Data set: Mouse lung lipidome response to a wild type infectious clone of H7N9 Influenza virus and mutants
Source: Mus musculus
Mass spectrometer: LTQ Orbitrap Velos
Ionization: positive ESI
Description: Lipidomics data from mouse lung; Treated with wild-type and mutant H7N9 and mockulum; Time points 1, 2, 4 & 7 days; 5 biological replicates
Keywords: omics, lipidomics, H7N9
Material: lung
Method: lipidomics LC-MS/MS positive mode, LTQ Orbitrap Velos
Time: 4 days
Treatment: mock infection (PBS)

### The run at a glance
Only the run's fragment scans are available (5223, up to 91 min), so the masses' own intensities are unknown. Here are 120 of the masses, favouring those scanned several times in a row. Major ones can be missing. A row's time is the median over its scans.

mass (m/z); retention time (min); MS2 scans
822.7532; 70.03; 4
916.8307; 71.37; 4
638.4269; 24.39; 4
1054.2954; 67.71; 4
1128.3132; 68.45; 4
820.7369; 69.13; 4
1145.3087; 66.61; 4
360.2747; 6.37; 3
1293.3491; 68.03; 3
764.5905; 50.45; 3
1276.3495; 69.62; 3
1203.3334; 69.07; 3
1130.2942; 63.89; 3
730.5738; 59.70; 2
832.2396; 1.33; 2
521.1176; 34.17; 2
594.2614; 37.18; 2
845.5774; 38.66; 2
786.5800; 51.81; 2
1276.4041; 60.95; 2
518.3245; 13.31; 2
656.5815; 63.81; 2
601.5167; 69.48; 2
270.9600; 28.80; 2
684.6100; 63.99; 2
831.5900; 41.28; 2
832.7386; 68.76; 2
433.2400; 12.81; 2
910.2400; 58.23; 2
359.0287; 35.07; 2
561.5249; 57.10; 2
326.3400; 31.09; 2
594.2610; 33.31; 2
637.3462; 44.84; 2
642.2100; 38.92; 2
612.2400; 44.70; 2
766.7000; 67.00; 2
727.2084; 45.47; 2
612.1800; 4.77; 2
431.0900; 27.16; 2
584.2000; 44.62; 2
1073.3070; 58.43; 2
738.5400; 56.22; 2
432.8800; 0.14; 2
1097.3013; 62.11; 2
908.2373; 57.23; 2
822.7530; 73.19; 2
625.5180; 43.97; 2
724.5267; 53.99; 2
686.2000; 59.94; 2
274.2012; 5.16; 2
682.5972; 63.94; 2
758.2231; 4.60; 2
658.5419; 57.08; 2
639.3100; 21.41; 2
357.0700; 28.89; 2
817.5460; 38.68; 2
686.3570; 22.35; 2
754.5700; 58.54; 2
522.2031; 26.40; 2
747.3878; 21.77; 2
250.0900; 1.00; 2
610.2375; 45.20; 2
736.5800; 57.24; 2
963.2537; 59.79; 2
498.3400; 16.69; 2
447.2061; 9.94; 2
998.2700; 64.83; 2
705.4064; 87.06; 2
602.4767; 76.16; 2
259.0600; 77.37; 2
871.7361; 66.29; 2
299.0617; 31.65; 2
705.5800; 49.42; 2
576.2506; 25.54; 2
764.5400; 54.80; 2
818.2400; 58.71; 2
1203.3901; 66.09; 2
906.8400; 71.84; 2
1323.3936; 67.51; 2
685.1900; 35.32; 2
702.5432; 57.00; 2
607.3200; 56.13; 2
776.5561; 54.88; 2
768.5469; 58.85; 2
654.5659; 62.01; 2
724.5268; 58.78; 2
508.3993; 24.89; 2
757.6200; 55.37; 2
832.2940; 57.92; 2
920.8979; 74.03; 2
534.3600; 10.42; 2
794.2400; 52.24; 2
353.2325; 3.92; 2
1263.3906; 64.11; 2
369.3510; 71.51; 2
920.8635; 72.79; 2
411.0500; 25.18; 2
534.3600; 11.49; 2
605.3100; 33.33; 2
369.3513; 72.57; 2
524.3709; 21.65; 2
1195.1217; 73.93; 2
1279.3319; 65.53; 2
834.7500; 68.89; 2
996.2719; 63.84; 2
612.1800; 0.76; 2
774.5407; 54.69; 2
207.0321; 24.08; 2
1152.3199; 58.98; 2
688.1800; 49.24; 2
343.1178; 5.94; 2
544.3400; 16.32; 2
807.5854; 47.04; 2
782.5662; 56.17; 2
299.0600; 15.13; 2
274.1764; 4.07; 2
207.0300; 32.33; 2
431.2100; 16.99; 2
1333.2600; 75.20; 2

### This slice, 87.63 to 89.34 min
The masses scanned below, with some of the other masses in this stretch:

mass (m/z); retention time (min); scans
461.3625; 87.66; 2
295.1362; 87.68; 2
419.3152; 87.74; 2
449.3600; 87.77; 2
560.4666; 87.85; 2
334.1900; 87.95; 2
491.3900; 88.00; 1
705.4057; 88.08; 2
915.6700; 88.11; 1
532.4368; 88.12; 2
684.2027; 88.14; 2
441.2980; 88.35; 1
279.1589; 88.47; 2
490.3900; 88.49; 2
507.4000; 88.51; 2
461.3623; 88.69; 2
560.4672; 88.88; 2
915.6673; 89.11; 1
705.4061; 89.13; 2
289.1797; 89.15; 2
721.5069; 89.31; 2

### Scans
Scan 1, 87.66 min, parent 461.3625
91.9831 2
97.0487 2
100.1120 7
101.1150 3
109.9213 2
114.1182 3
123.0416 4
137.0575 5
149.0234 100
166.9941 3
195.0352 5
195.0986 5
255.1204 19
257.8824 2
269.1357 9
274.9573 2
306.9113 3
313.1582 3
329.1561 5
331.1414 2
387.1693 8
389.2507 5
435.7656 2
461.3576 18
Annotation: Likely formula C29H48O4 ([M+H]+, ion C29H49O4+). Likely class: Benzene and substituted derivatives. This scan alone may not settle the call.
Peak assignments: m/z 149.0234 C8H5O3+ | m/z 461.3576 precursor
Ranked candidates for C29H48O4 [M+H]+: 1-O-decyl 2-O-undecyl benzene-1,2-dicarboxylate, CCCCCCCCCCCOC(=O)c1ccccc1C(=O)OCCCCCCCCCC (0.13) | 2-henicosoxycarbonylbenzoic acid, CCCCCCCCCCCCCCCCCCCCCOC(=O)c1ccccc1C(=O)O (0.08) | none of these (0.79)

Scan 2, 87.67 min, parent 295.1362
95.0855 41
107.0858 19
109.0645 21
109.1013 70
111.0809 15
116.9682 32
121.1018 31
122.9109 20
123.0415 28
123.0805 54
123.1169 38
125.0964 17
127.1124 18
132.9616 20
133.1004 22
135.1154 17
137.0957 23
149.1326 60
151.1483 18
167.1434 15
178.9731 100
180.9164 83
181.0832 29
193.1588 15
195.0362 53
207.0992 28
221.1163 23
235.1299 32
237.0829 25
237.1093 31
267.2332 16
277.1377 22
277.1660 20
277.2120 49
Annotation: Likely siloxane background ion. This scan alone may not settle the call.

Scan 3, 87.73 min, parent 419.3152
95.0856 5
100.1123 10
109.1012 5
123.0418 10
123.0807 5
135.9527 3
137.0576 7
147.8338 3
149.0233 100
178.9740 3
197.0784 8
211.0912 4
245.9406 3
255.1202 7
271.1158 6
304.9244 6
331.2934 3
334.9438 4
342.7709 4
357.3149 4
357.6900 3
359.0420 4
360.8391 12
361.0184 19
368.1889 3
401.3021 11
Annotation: Likely formula C26H42O4 ([M+H]+, ion C26H43O4+). Likely class: Benzene and substituted derivatives.
Peak assignments: m/z 95.0856 C7H11+ | m/z 109.1012 C8H13+ | m/z 123.0807 C8H11O+ | m/z 149.0233 C8H5O3+

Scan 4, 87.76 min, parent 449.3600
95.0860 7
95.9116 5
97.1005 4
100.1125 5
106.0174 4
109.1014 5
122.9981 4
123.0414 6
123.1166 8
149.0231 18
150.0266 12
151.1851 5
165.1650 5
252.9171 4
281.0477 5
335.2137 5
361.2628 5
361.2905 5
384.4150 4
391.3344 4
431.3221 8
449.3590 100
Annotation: Best ion formula, uncertain: C26H50NaO4+.

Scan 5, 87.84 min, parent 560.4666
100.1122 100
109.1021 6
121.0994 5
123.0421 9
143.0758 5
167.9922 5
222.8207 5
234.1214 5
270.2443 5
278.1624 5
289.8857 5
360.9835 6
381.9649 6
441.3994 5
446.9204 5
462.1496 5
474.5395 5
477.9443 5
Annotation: Best ion formula, uncertain: C35H62NO4+. This scan alone may not settle the call.
Peak assignments: m/z 100.1122 C6H14N+ | m/z 109.1021 C8H13+ | m/z 270.2443 C16H32NO2+

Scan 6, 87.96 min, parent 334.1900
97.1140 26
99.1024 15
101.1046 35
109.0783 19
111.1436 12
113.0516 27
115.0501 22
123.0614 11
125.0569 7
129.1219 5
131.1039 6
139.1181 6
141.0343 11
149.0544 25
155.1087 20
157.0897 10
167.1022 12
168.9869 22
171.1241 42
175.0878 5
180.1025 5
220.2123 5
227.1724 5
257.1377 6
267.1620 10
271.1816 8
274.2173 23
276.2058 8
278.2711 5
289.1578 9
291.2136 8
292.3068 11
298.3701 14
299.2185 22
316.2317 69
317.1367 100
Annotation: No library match. No confident formula. Fragments with one fitting formula: 171.1241 C7H15N4O+, 115.0501 C4H7N2O2+.

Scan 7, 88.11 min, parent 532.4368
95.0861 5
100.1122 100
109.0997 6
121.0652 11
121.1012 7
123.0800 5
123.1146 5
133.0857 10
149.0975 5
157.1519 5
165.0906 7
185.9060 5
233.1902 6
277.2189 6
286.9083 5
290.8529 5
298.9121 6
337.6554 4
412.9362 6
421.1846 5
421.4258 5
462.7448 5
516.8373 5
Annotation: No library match. Formula candidates: C33H58NO4+, score 0.64. If C33H58NO4+: peaks explained: 233.1902 C16H25O+, 165.0906 C10H13O2+, 123.0800 C8H11O+, 121.1012 C9H13+, 121.0652 C8H9O+, 100.1122 C6H14N+, 95.0861 C7H11+.

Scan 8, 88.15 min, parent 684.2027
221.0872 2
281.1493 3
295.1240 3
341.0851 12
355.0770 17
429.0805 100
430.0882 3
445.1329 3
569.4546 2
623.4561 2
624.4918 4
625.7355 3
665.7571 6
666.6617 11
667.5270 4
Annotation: Likely siloxane background ion. This scan alone may not settle the call.

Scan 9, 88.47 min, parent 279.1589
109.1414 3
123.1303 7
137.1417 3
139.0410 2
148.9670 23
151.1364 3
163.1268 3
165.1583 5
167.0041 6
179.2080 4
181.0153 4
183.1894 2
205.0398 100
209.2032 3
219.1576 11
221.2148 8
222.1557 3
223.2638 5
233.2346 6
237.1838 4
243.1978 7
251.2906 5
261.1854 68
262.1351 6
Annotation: Composition C16H23O4+; not identified further. This scan alone may not settle the call. Much of the strong signal is not assigned to this ion.

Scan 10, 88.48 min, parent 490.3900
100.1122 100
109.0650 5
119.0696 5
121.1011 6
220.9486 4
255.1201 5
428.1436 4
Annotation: Best ion formula, uncertain: C30H52NO4+.
Peak assignments: m/z 100.1122 C6H14N+ | m/z 109.0650 C7H9O+ | m/z 119.0696 C5H11O3+ | m/z 121.1011 C9H13+

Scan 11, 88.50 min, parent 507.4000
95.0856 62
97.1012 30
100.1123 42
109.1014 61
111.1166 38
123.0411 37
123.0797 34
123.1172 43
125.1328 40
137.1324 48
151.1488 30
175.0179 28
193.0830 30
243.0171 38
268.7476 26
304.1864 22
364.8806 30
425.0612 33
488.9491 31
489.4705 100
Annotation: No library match. No confident formula. Fragments with one fitting formula: 151.1488 C11H19+, 137.1324 C10H17+, 125.1328 C9H17+, 123.1172 C9H15+, 111.1166 C8H15+, 109.1014 C8H13+, 100.1123 C6H14N+, 97.1012 C7H13+, 95.0856 C7H11+.

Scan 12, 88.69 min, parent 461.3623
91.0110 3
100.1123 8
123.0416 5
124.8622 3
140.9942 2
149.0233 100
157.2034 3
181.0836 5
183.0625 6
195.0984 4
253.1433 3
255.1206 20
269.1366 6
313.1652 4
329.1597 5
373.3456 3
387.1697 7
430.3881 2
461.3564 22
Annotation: Likely formula C29H48O4 ([M+H]+, ion C29H49O4+). Likely class: Benzene and substituted derivatives. This scan alone may not settle the call.
Peak assignments: m/z 149.0233 C8H5O3+
Ranked candidates for C29H48O4 [M+H]+: 1-O-decyl 2-O-undecyl benzene-1,2-dicarboxylate, CCCCCCCCCCCOC(=O)c1ccccc1C(=O)OCCCCCCCCCC (0.13) | 2-henicosoxycarbonylbenzoic acid, CCCCCCCCCCCCCCCCCCCCCOC(=O)c1ccccc1C(=O)O (0.08) | none of these (0.79)

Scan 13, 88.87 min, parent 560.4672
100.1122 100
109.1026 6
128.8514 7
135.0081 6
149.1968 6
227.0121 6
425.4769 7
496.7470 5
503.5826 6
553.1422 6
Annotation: Best ion formula, uncertain: C35H62NO4+.
Peak assignments: m/z 100.1122 C6H14N+

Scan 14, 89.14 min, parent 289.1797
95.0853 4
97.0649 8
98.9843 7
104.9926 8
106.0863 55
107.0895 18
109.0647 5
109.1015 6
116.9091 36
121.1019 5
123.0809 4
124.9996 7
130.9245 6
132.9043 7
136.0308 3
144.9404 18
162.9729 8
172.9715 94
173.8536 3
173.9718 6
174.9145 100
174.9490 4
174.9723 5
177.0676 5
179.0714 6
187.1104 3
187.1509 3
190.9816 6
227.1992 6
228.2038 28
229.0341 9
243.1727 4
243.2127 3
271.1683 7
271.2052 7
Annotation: Best ion formula, uncertain: C18H25O3+. This spectrum alone may not be enough to confirm it. Much of the strong signal is not assigned to this ion.

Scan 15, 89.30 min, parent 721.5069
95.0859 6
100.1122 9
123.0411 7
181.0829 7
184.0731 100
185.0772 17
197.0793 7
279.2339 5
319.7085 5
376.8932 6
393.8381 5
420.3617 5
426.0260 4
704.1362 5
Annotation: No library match. No confident formula. Fragments with one fitting formula: 100.1122 C6H14N+, 95.0859 C7H11+.

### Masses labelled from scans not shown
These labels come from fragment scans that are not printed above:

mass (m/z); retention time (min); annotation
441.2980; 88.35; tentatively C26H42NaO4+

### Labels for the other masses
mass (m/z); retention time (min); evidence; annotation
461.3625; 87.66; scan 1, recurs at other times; probably C29H48O4 [M+H]+ (perhaps background, or a peak's tail)
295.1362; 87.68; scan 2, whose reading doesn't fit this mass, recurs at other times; no label (perhaps background, or a peak's tail)
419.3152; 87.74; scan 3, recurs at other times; probably C26H42O4 [M+H]+ (perhaps background, or a peak's tail)
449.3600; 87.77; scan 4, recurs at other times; tentatively C26H50NaO4+ (perhaps background, or a peak's tail)
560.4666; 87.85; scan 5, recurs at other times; tentatively C35H62NO4+ (perhaps background, or a peak's tail)
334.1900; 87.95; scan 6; no label
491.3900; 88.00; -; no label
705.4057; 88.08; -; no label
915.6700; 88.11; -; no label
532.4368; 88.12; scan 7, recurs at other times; no label (perhaps background, or a peak's tail)
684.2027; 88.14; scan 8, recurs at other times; probably a siloxane background ion (perhaps background, or a peak's tail)
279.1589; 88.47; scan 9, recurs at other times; probably C16H23O4+ (the spectrum may be mixed) (perhaps background, or a peak's tail)
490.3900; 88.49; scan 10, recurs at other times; tentatively C30H52NO4+ (perhaps background, or a peak's tail)
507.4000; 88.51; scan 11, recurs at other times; no label (perhaps background, or a peak's tail)
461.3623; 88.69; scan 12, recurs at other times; probably C29H48O4 [M+H]+ (perhaps background, or a peak's tail)
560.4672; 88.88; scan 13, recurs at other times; tentatively C35H62NO4+ (perhaps background, or a peak's tail)
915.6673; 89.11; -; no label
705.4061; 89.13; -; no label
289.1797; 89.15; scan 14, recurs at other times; tentatively C18H25O3+ (the spectrum may be mixed) (perhaps background, or a peak's tail)
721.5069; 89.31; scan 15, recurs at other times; no label (perhaps background, or a peak's tail)